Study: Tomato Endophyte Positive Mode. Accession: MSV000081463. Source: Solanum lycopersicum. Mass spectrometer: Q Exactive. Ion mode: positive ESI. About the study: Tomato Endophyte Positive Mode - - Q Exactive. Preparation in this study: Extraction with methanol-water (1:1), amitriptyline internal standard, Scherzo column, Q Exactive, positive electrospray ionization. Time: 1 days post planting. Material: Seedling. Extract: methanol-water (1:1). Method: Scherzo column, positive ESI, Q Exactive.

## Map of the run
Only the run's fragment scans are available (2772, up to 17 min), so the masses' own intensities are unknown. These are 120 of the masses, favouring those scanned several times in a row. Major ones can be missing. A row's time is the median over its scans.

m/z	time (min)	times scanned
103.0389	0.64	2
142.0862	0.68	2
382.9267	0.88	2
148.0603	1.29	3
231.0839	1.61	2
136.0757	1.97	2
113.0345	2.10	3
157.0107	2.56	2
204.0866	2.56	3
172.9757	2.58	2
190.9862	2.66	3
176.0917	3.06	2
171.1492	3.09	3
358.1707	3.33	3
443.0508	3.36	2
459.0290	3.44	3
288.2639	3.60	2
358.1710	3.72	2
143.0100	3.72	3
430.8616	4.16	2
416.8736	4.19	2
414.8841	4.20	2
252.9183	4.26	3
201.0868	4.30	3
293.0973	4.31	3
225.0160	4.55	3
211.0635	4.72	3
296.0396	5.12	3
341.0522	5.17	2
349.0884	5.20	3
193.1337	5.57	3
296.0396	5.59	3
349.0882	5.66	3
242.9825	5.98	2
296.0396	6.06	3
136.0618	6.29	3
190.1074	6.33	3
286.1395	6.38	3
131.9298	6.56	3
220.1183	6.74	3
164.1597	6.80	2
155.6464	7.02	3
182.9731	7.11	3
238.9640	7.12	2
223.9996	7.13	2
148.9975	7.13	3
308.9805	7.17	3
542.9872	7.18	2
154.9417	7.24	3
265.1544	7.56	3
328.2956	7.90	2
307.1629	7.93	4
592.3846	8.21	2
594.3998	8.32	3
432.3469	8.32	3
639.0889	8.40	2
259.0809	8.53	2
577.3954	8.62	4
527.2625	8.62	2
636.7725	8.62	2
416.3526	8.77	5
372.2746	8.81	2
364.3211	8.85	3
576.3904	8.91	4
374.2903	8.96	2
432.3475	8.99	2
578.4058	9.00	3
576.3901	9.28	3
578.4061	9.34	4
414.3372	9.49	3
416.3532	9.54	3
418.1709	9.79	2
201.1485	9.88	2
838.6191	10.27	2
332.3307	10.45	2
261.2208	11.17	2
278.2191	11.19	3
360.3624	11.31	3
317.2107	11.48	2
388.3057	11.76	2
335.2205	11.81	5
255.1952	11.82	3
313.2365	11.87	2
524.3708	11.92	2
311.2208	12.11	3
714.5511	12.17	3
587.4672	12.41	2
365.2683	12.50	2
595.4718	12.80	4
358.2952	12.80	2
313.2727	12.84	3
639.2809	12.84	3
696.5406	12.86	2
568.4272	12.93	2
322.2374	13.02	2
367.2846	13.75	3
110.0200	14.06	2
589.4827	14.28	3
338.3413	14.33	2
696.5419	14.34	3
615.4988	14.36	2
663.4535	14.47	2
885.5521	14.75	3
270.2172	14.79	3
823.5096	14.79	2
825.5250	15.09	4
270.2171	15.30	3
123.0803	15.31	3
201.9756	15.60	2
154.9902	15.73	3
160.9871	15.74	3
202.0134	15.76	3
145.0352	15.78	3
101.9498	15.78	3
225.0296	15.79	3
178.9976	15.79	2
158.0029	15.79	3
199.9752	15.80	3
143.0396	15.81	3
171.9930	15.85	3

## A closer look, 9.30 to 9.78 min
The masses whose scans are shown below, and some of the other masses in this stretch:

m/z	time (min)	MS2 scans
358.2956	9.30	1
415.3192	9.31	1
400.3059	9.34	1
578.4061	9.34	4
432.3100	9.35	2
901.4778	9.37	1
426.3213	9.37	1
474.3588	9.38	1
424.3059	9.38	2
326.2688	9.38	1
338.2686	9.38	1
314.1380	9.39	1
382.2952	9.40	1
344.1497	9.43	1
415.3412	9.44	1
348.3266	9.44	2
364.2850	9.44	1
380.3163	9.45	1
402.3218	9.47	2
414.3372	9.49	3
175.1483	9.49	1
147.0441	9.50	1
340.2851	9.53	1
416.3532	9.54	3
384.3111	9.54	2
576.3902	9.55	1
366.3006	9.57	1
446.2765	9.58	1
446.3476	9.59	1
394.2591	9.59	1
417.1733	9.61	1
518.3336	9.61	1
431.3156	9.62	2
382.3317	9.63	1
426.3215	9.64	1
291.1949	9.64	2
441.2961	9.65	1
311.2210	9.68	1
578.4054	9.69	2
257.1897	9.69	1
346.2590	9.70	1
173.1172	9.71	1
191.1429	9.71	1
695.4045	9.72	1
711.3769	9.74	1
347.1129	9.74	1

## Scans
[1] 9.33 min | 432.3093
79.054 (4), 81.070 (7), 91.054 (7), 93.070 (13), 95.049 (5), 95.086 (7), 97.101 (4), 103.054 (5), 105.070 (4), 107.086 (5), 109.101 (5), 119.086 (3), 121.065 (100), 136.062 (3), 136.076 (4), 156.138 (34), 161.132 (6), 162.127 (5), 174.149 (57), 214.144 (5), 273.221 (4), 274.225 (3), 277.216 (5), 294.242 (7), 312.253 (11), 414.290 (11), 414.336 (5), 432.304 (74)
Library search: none. Tentative formulas, best first: C26H42NO4+, score 0.48. Fragments with one fitting formula: 174.149 C9H20NO2+, 161.132 C12H17+, 156.138 C9H18NO+, 121.065 C8H9O+, 109.101 C8H13+, 107.086 C8H11+, 103.054 C8H7+, 95.086 C7H11+, 95.049 C6H7O+, 93.070 C7H9+, 91.054 C7H7+, 81.070 C6H9+.

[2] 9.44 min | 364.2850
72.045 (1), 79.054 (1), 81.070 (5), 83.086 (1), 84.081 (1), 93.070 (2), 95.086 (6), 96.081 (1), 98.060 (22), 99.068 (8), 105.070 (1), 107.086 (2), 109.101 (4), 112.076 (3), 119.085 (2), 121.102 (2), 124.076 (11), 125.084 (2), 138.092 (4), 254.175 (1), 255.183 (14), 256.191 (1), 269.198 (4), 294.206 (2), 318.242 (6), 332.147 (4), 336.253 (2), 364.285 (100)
Composition C22H38NO3+; not identified further. Estimated probability 0.99.
Annotated peaks:
m/z 72.045 C3H6NO+
m/z 79.054 C6H7+
m/z 81.070 C6H9+
m/z 83.086 C6H11+
m/z 84.081 C5H10N+
m/z 93.070 C7H9+
m/z 95.086 C7H11+
m/z 96.081 C6H10N+
m/z 98.060 C5H8NO+
m/z 105.070 C8H9+
m/z 107.086 C8H11+
m/z 109.101 C8H13+
m/z 112.076 C6H10NO+
m/z 119.085 C9H11+
m/z 121.102 C9H13+
m/z 124.076 C7H10NO+
m/z 138.092 C8H12NO+
m/z 254.175 C14H24NO3+
m/z 256.191 C14H26NO3+
m/z 294.206 C17H28NO3+ (C5H10 lost)
m/z 318.242 C20H32NO2+ (C2H6O lost)
m/z 336.253 C20H34NO3+ (C2H4 lost)
m/z 364.285 precursor

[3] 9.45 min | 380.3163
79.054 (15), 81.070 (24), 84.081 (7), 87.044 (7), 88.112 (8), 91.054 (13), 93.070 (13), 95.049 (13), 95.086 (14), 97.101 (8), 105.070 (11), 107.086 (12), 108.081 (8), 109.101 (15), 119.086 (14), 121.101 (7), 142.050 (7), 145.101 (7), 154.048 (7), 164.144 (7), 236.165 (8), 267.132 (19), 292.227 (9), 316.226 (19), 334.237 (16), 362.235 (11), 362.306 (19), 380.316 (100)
Ion formula probably C23H42NO3+. Estimated probability 0.80.
Annotated peaks:
m/z 79.054 C6H7+
m/z 81.070 C6H9+
m/z 84.081 C5H10N+
m/z 87.044 C4H7O2+
m/z 88.112 C5H14N+
m/z 91.054 C7H7+
m/z 93.070 C7H9+
m/z 95.049 C6H7O+
m/z 95.086 C7H11+
m/z 97.101 C7H13+
m/z 105.070 C8H9+
m/z 107.086 C8H11+
m/z 108.081 C7H10N+
m/z 109.101 C8H13+
m/z 119.086 C9H11+
m/z 121.101 C9H13+
m/z 142.050 C6H8NO3+
m/z 145.101 C11H13+
m/z 164.144 C11H18N+
m/z 236.165 C14H22NO2+
m/z 292.227 C18H30NO2+ (C5H12O lost)
m/z 362.306 C23H40NO2+ (H2O lost)
m/z 380.316 precursor

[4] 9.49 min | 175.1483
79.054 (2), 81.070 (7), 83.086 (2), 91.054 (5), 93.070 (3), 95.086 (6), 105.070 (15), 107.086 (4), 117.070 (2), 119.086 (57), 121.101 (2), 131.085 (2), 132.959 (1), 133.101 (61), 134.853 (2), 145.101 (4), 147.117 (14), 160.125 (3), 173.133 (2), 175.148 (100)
Composition C13H19+; not identified further. Estimated probability 1.00.
Annotated peaks:
m/z 81.070 C6H9+ (C7H10 lost)
m/z 83.086 C6H11+ (C7H8 lost)
m/z 91.054 C7H7+ (C6H12 lost)
m/z 93.070 C7H9+ (C6H10 lost)
m/z 95.086 C7H11+ (C6H8 lost)
m/z 105.070 C8H9+ (C5H10 lost)
m/z 107.086 C8H11+ (C5H8 lost)
m/z 119.086 C9H11+ (C4H8 lost)
m/z 133.101 C10H13+ (C3H6 lost)
m/z 145.101 C11H13+ (C2H6 lost)
m/z 147.117 C11H15+ (C2H4 lost)
m/z 175.148 precursor
Structure candidates for C13H20O [M+H-H2O]+, most likely first:
2,5,5-trimethyl-1,3,6,7-tetrahydronaphthalen-2-ol, CC1(O)CC=C2C(=CCCC2(C)C)C1: 12%
CC1=CC2=CC(O)CC(C)(C)C2CC1 (in silico): 3%
none of these: 85%

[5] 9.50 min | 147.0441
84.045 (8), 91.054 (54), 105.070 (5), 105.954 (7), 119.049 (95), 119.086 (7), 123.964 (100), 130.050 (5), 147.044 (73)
Composition C9H7O2+; not identified further. Estimated probability 1.00.
Annotated peaks:
m/z 91.054 C7H7+ (C2O2 lost)
m/z 119.049 C8H7O+ (CO lost)
m/z 147.044 precursor

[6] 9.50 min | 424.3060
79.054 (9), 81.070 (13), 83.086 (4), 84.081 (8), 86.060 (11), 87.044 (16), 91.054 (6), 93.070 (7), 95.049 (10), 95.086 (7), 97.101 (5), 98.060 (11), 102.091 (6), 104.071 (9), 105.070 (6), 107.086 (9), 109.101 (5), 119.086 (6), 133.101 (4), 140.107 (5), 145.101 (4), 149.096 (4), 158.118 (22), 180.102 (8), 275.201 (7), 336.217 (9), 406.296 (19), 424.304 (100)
Composition C24H42NO5+; not identified further. Estimated probability 0.92.
Annotated peaks:
m/z 79.054 C6H7+
m/z 81.070 C6H9+
m/z 83.086 C6H11+
m/z 84.081 C5H10N+
m/z 86.060 C4H8NO+
m/z 87.044 C4H7O2+
m/z 91.054 C7H7+
m/z 93.070 C7H9+
m/z 95.049 C6H7O+
m/z 95.086 C7H11+
m/z 97.101 C7H13+
m/z 98.060 C5H8NO+
m/z 102.091 C5H12NO+
m/z 104.071 C4H10NO2+
m/z 105.070 C8H9+
m/z 107.086 C8H11+
m/z 109.101 C8H13+
m/z 119.086 C9H11+
m/z 133.101 C10H13+
m/z 140.107 C8H14NO+
m/z 145.101 C11H13+
m/z 149.096 C10H13O+
m/z 158.118 C8H16NO2+
m/z 180.102 C10H14NO2+
m/z 275.201 C18H27O2+
m/z 336.217 C19H30NO4+ (C5H12O lost)
m/z 406.296 C24H40NO4+ (H2O lost)
m/z 424.304 precursor

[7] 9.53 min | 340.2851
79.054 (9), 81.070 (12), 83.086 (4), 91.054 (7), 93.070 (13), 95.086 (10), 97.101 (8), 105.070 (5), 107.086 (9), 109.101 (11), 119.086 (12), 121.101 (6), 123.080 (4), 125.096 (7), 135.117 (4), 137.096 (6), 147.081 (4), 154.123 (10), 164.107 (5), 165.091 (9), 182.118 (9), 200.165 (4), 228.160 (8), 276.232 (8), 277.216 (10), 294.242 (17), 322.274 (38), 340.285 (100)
Composition C20H38NO3+; not identified further. Estimated probability 1.00.
Annotated peaks:
m/z 79.054 C6H7+
m/z 81.070 C6H9+
m/z 83.086 C6H11+
m/z 91.054 C7H7+
m/z 93.070 C7H9+
m/z 95.086 C7H11+
m/z 97.101 C7H13+
m/z 105.070 C8H9+
m/z 107.086 C8H11+
m/z 109.101 C8H13+
m/z 119.086 C9H11+
m/z 121.101 C9H13+
m/z 123.080 C8H11O+
m/z 125.096 C8H13O+
m/z 135.117 C10H15+
m/z 137.096 C9H13O+
m/z 147.081 C10H11O+
m/z 154.123 C9H16NO+
m/z 164.107 C10H14NO+
m/z 165.091 C10H13O2+
m/z 182.118 C10H16NO2+
m/z 200.165 C11H22NO2+
m/z 228.160 C12H22NO3+
m/z 276.232 C18H30NO+
m/z 277.216 C18H29O2+
m/z 294.242 C18H32NO2+ (C2H6O lost)
m/z 322.274 C20H36NO2+ (H2O lost)
m/z 340.285 precursor

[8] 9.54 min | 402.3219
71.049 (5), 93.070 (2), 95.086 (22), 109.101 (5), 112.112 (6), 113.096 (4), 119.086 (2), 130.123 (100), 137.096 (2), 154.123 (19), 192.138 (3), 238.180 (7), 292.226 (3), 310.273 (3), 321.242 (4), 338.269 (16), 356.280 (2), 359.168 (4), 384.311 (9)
Likely formula C22H43NO5 ([M+H]+, ion C22H44NO5+). Estimated probability 0.91.
Annotated peaks:
m/z 71.049 C4H7O+
m/z 95.086 C7H11+
m/z 109.101 C8H13+
m/z 112.112 C7H14N+
m/z 130.123 C7H16NO+
m/z 154.123 C9H16NO+
m/z 321.242 C20H33O3+
m/z 338.269 C20H36NO3+
m/z 384.311 C22H42NO4+ (H2O lost)

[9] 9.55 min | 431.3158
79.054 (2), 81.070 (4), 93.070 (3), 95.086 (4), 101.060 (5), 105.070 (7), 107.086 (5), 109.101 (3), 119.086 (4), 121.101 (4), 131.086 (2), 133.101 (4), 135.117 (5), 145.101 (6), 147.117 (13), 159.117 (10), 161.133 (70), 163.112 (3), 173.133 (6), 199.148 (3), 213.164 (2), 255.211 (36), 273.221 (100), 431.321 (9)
Likely formula C27H42O4 ([M+H]+, ion C27H43O4+). Estimated probability 0.94. Class: Steroids and steroid derivatives.
Annotated peaks:
m/z 101.060 C5H9O2+
m/z 105.070 C8H9+
m/z 107.086 C8H11+
m/z 119.086 C9H11+
m/z 121.101 C9H13+
m/z 133.101 C10H13+
m/z 135.117 C10H15+
m/z 145.101 C11H13+
m/z 147.117 C11H15+
m/z 159.117 C12H15+
m/z 161.133 C12H17+
m/z 173.133 C13H17+
m/z 255.211 C19H27+
m/z 273.221 C19H29O+

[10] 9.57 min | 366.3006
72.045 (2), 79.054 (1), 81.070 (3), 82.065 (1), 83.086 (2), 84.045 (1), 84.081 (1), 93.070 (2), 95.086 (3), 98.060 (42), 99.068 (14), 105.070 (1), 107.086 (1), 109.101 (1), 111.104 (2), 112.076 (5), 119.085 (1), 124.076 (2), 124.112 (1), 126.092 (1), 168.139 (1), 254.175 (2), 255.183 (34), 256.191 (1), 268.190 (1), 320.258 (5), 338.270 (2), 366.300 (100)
Ion formula probably C22H40NO3+. Estimated probability 0.78.
Annotated peaks:
m/z 72.045 C3H6NO+
m/z 81.070 C6H9+
m/z 83.086 C6H11+
m/z 93.070 C7H9+
m/z 95.086 C7H11+
m/z 98.060 C5H8NO+
m/z 112.076 C6H10NO+
m/z 124.076 C7H10NO+
m/z 320.258 C20H34NO2+ (C2H6O lost)
m/z 338.270 C20H36NO3+ (C2H4 lost)
m/z 366.300 precursor

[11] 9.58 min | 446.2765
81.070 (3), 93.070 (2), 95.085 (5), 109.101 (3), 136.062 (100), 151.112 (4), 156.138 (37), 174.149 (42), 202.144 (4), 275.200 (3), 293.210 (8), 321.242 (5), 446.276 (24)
Ion formula probably C23H36N5O4+. Another ion of the same compound would help confirm this. Estimated probability 0.58.
Annotated peaks:
m/z 95.085 C7H11+
m/z 136.062 C5H6N5+
m/z 151.112 C10H15O+
m/z 156.138 C9H18NO+
m/z 174.149 C9H20NO2+
m/z 202.144 C10H20NO3+
m/z 293.210 C18H29O3+
m/z 321.242 C20H33O3+
m/z 446.276 precursor

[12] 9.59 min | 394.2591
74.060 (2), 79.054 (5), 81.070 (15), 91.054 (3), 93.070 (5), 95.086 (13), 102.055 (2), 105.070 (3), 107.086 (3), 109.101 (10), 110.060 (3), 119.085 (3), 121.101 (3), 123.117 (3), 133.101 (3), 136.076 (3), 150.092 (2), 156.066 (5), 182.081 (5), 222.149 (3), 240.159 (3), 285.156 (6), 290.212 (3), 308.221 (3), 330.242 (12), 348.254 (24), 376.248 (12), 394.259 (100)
Composition C22H36NO5+; not identified further. Estimated probability 0.99.
Annotated peaks:
m/z 74.060 C3H8NO+
m/z 79.054 C6H7+
m/z 81.070 C6H9+
m/z 91.054 C7H7+
m/z 93.070 C7H9+
m/z 95.086 C7H11+
m/z 102.055 C4H8NO2+
m/z 105.070 C8H9+
m/z 107.086 C8H11+
m/z 109.101 C8H13+
m/z 110.060 C6H8NO+
m/z 119.085 C9H11+
m/z 121.101 C9H13+
m/z 123.117 C9H15+
m/z 133.101 C10H13+
m/z 136.076 C8H10NO+
m/z 150.092 C9H12NO+
m/z 156.066 C7H10NO3+
m/z 182.081 C9H12NO3+
m/z 222.149 C13H20NO2+
m/z 240.159 C13H22NO3+
m/z 285.156 C14H23NO5+•
m/z 290.212 C18H28NO2+
m/z 308.221 C18H30NO3+ (C4H6O2 lost)
m/z 330.242 C21H32NO2+ (CH2O2 + H2O lost)
m/z 348.254 C21H34NO3+ (CH2O2 lost)
m/z 376.248 C22H34NO4+ (H2O lost)
m/z 394.259 precursor

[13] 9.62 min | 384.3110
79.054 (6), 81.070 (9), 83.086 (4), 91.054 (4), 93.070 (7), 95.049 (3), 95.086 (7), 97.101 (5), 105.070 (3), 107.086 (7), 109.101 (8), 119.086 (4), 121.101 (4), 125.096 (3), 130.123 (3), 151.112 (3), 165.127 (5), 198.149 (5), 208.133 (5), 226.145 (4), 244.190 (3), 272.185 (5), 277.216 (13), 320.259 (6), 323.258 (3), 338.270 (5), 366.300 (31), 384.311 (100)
Elutes with scan 8, and the two masses fit one molecule, C22H43NO5, as [M+H]+ there and [M+H-H2O]+ here. The ion is then C22H42NO4+.
Annotated peaks:
m/z 79.054 C6H7+
m/z 81.070 C6H9+
m/z 83.086 C6H11+
m/z 91.054 C7H7+
m/z 93.070 C7H9+
m/z 95.049 C6H7O+
m/z 95.086 C7H11+
m/z 97.101 C7H13+
m/z 105.070 C8H9+
m/z 107.086 C8H11+
m/z 109.101 C8H13+
m/z 119.086 C9H11+
m/z 121.101 C9H13+
m/z 125.096 C8H13O+
m/z 130.123 C7H16NO+
m/z 151.112 C10H15O+
m/z 165.127 C11H17O+
m/z 198.149 C11H20NO2+
m/z 208.133 C12H18NO2+
m/z 226.145 C12H20NO3+
m/z 244.190 C13H26NO3+
m/z 272.185 C14H26NO4+
m/z 320.259 C20H34NO2+
m/z 323.258 C20H35O3+ (C2H7NO lost)
m/z 338.270 C20H36NO3+ (C2H6O lost)
m/z 366.300 C22H40NO3+ (H2O lost)
m/z 384.311 precursor

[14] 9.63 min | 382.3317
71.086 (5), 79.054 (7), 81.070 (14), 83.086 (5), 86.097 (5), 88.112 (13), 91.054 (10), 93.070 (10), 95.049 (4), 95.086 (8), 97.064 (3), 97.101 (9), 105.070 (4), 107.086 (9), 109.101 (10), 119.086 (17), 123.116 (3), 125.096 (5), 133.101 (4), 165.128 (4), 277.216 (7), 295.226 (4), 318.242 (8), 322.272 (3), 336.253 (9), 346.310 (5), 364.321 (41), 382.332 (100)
Likely formula C23H43NO3 ([M+H]+, ion C23H44NO3+). Estimated probability 0.82.
Annotated peaks:
m/z 71.086 C5H11+
m/z 79.054 C6H7+
m/z 81.070 C6H9+
m/z 83.086 C6H11+
m/z 86.097 C5H12N+
m/z 88.112 C5H14N+
m/z 91.054 C7H7+
m/z 93.070 C7H9+
m/z 95.049 C6H7O+
m/z 95.086 C7H11+
m/z 97.064 C6H9O+
m/z 97.101 C7H13+
m/z 105.070 C8H9+
m/z 107.086 C8H11+
m/z 109.101 C8H13+
m/z 119.086 C9H11+
m/z 123.116 C9H15+
m/z 125.096 C8H13O+
m/z 133.101 C10H13+
m/z 165.128 C11H17O+
m/z 295.226 C18H31O3+ (C5H13N lost)
m/z 346.310 C23H40NO+ (2 H2O lost)
m/z 364.321 C23H42NO2+ (H2O lost)
m/z 382.332 precursor

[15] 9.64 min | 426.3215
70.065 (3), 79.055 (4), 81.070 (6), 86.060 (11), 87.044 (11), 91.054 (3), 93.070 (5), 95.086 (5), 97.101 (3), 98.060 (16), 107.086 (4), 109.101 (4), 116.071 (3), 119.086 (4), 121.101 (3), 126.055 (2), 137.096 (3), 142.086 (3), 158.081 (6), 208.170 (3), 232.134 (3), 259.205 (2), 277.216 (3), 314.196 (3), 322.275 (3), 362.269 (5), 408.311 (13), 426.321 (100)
Composition C24H44NO5+; not identified further. Estimated probability 0.92.
Annotated peaks:
m/z 70.065 C4H8N+
m/z 79.055 C6H7+
m/z 81.070 C6H9+
m/z 86.060 C4H8NO+
m/z 87.044 C4H7O2+
m/z 91.054 C7H7+
m/z 93.070 C7H9+
m/z 95.086 C7H11+
m/z 97.101 C7H13+
m/z 98.060 C5H8NO+
m/z 107.086 C8H11+
m/z 109.101 C8H13+
m/z 116.071 C5H10NO2+
m/z 119.086 C9H11+
m/z 121.101 C9H13+
m/z 126.055 C6H8NO2+
m/z 137.096 C9H13O+
m/z 142.086 C7H12NO2+
m/z 158.081 C7H12NO3+
m/z 208.170 C13H22NO+
m/z 232.134 C14H18NO2+
m/z 277.216 C18H29O2+
m/z 314.196 C16H28NO5+
m/z 322.275 C20H36NO2+
m/z 362.269 C22H36NO3+
m/z 408.311 C24H42NO4+ (H2O lost)
m/z 426.321 precursor

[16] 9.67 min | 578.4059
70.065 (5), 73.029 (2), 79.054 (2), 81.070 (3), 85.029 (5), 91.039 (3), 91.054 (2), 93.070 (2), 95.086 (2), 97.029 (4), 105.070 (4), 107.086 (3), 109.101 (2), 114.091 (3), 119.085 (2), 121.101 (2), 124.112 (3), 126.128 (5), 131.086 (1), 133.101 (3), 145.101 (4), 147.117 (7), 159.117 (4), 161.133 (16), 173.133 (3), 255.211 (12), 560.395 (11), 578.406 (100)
Composition C33H56NO7+; not identified further. Estimated probability 0.98. Class: Steroids and steroid derivatives.
Annotated peaks:
m/z 70.065 C4H8N+
m/z 73.029 C3H5O2+
m/z 79.054 C6H7+
m/z 81.070 C6H9+
m/z 85.029 C4H5O2+
m/z 91.039 C3H7O3+
m/z 91.054 C7H7+
m/z 93.070 C7H9+
m/z 95.086 C7H11+
m/z 97.029 C5H5O2+
m/z 105.070 C8H9+
m/z 107.086 C8H11+
m/z 109.101 C8H13+
m/z 114.091 C6H12NO+
m/z 119.085 C9H11+
m/z 121.101 C9H13+
m/z 124.112 C8H14N+
m/z 126.128 C8H16N+
m/z 131.086 C10H11+
m/z 133.101 C10H13+
m/z 145.101 C11H13+
m/z 147.117 C11H15+
m/z 159.117 C12H15+
m/z 161.133 C12H17+
m/z 173.133 C13H17+
m/z 255.211 C19H27+
m/z 560.395 C33H54NO6+ (H2O lost)
m/z 578.406 precursor

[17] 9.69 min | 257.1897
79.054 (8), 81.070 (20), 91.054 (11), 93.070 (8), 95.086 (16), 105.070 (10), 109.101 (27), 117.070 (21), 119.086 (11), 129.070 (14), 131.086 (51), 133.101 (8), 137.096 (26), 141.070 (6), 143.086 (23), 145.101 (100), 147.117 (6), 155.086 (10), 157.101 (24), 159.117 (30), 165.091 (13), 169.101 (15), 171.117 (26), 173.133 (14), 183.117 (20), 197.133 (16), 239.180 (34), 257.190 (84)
Composition C18H25O+; not identified further. Estimated probability 1.00.
Annotated peaks:
m/z 79.054 C6H7+
m/z 81.070 C6H9+
m/z 91.054 C7H7+
m/z 93.070 C7H9+
m/z 95.086 C7H11+
m/z 105.070 C8H9+
m/z 109.101 C8H13+
m/z 117.070 C9H9+
m/z 119.086 C9H11+
m/z 129.070 C10H9+
m/z 131.086 C10H11+
m/z 133.101 C10H13+
m/z 137.096 C9H13O+
m/z 141.070 C11H9+
m/z 143.086 C11H11+
m/z 145.101 C11H13+
m/z 147.117 C11H15+
m/z 155.086 C12H11+
m/z 157.101 C12H13+
m/z 159.117 C12H15+ (C6H10O lost)
m/z 169.101 C13H13+ (C5H12O lost)
m/z 171.117 C13H15+ (C5H10O lost)
m/z 173.133 C13H17+ (C5H8O lost)
m/z 183.117 C14H15+ (C4H10O lost)
m/z 197.133 C15H17+ (C3H8O lost)
m/z 239.180 C18H23+ (H2O lost)
m/z 257.190 precursor

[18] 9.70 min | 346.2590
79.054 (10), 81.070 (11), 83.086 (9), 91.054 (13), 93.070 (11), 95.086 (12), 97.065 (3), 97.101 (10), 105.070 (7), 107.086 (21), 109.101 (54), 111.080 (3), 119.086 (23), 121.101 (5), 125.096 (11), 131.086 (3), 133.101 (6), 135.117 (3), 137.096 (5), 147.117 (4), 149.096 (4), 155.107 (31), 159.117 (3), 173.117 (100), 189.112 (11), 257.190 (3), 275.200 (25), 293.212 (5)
Likely formula C18H32O5 ([M+NH4]+, ion C18H36NO5+). Estimated probability 0.96. Class: Fatty Acyls.
Annotated peaks:
m/z 79.054 C6H7+
m/z 81.070 C6H9+
m/z 83.086 C6H11+
m/z 91.054 C7H7+
m/z 93.070 C7H9+
m/z 95.086 C7H11+
m/z 97.101 C7H13+
m/z 105.070 C8H9+
m/z 107.086 C8H11+
m/z 109.101 C8H13+
m/z 119.086 C9H11+
m/z 121.101 C9H13+
m/z 125.096 C8H13O+
m/z 133.101 C10H13+
m/z 137.096 C9H13O+
m/z 147.117 C11H15+
m/z 155.107 C9H15O2+
m/z 173.117 C9H17O3+
m/z 189.112 C9H17O4+
m/z 275.200 C18H27O2+
m/z 293.212 C18H29O3+ (2 H2O + NH3 lost)

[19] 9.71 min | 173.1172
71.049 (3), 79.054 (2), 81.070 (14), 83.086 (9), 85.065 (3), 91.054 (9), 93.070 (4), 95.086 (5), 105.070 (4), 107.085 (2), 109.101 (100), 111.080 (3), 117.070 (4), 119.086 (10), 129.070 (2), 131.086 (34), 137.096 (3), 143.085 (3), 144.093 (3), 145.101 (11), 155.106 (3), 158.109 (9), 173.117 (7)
Composition C9H17O3+; not identified further. Estimated probability 1.00.
Annotated peaks:
m/z 81.070 C6H9+ (C3H8O3 lost)
m/z 83.086 C6H11+ (C3H6O3 lost)
m/z 91.054 C7H7+
m/z 95.086 C7H11+ (C2H6O3 lost)
m/z 109.101 C8H13+ (CH2O2 + H2O lost)
m/z 119.086 C9H11+ (3 H2O lost)
m/z 173.117 precursor

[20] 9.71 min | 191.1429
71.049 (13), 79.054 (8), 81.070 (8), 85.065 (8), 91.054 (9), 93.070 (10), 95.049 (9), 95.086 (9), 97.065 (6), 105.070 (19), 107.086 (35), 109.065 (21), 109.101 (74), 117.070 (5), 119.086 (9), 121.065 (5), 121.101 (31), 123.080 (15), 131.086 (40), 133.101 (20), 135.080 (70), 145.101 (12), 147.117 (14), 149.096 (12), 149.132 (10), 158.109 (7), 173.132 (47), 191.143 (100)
Composition C13H19O+; not identified further. Estimated probability 1.00.
Annotated peaks:
m/z 71.049 C4H7O+
m/z 79.054 C6H7+
m/z 81.070 C6H9+
m/z 85.065 C5H9O+
m/z 91.054 C7H7+
m/z 93.070 C7H9+ (C6H10O lost)
m/z 95.049 C6H7O+ (C7H12 lost)
m/z 95.086 C7H11+ (C6H8O lost)
m/z 97.065 C6H9O+ (C7H10 lost)
m/z 105.070 C8H9+ (C5H10O lost)
m/z 107.086 C8H11+ (C5H8O lost)
m/z 109.065 C7H9O+ (C6H10 lost)
m/z 109.101 C8H13+ (C5H6O lost)
m/z 117.070 C9H9+ (C4H10O lost)
m/z 119.086 C9H11+ (C4H8O lost)
m/z 121.065 C8H9O+ (C5H10 lost)
m/z 121.101 C9H13+ (C4H6O lost)
m/z 123.080 C8H11O+ (C5H8 lost)
m/z 131.086 C10H11+ (C3H8O lost)
m/z 133.101 C10H13+ (C3H6O lost)
m/z 135.080 C9H11O+ (C4H8 lost)
m/z 145.101 C11H13+ (C2H6O lost)
m/z 147.117 C11H15+ (C2H4O lost)
m/z 149.096 C10H13O+ (C3H6 lost)
m/z 149.132 C11H17+ (C2H2O lost)
m/z 173.132 C13H17+ (H2O lost)
m/z 191.143 precursor
Structure candidates for C13H18O [M+H]+, most likely first:
4-(2,6,6-trimethylcyclohex-2-en-1-ylidene)but-3-en-2-one, CC(=O)C=C=C1C(C)=CCCC1(C)C: 23%
4-(6,6-dimethyl-2-bicyclo[3.1.1]hept-2-enyl)but-3-en-2-one, CC(=O)C=CC1=CCC2CC1C2(C)C: 8%
none of these: 69%

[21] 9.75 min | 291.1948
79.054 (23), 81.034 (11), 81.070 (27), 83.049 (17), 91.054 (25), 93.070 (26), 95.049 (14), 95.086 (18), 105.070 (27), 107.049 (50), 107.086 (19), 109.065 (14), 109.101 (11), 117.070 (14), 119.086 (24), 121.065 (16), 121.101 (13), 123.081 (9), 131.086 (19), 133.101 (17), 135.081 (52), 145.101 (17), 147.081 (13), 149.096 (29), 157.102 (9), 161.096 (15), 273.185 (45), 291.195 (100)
Composition C18H27O3+; not identified further. Estimated probability 1.00.
Annotated peaks:
m/z 79.054 C6H7+
m/z 81.034 C5H5O+
m/z 81.070 C6H9+
m/z 83.049 C5H7O+
m/z 91.054 C7H7+
m/z 93.070 C7H9+
m/z 95.049 C6H7O+
m/z 95.086 C7H11+
m/z 105.070 C8H9+
m/z 107.049 C7H7O+
m/z 107.086 C8H11+
m/z 109.065 C7H9O+
m/z 109.101 C8H13+
m/z 117.070 C9H9+
m/z 119.086 C9H11+
m/z 121.065 C8H9O+
m/z 121.101 C9H13+
m/z 123.081 C8H11O+
m/z 131.086 C10H11+
m/z 133.101 C10H13+
m/z 135.081 C9H11O+
m/z 145.101 C11H13+
m/z 147.081 C10H11O+
m/z 149.096 C10H13O+
m/z 157.102 C12H13+
m/z 161.096 C11H13O+
m/z 273.185 C18H25O2+ (H2O lost)
m/z 291.195 precursor

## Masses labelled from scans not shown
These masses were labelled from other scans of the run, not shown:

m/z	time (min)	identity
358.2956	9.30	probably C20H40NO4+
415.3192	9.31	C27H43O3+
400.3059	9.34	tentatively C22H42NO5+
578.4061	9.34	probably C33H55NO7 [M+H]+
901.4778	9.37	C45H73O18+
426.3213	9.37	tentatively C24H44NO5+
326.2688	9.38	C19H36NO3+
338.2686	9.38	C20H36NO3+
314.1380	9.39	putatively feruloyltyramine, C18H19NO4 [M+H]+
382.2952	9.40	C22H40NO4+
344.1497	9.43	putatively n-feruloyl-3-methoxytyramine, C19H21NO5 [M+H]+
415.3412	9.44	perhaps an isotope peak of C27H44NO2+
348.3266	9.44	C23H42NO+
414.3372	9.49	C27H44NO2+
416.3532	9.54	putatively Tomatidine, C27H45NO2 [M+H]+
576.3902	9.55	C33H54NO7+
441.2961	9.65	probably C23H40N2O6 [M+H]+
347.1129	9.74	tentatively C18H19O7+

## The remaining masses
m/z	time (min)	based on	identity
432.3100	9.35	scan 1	unknown
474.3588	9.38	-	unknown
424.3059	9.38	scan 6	C24H42NO5+
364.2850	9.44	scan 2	C22H38NO3+
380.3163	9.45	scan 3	tentatively C23H42NO3+
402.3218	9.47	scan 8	probably C22H43NO5 [M+H]+
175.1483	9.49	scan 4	C13H19+
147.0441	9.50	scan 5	C9H7O2+
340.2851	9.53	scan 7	C20H38NO3+
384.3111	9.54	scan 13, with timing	probably [M+H-H2O]+ of the molecule that gives 402.3218 (C22H43NO5)
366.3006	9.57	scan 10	tentatively C22H40NO3+
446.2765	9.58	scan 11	tentatively C23H36N5O4+
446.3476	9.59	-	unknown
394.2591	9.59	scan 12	C22H36NO5+
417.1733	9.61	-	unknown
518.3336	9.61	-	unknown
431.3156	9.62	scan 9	probably C27H42O4 [M+H]+
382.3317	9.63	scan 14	probably C23H43NO3 [M+H]+
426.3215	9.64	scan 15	C24H44NO5+
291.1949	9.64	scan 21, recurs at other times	C18H27O3+ (perhaps background, or a peak's tail)
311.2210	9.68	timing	probably [M+H-H2O]+ of the molecule that gives 346.2590 (C18H32O5)
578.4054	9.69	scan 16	C33H56NO7+
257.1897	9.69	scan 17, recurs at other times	C18H25O+ (perhaps background, or a peak's tail)
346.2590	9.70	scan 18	probably C18H32O5 [M+NH4]+
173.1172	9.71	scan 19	C9H17O3+
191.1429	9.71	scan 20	C13H19O+
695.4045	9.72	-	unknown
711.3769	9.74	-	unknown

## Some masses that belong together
- At 9.47 min, 2 masses probably come from one molecule, C22H43NO5: 402.3218 [M+H]+ and 384.3111 [M+H-H2O]+.
- At 9.70 min, 2 masses probably come from one molecule, C18H32O5: 346.2590 [M+NH4]+ and 311.2210 [M+H-H2O]+.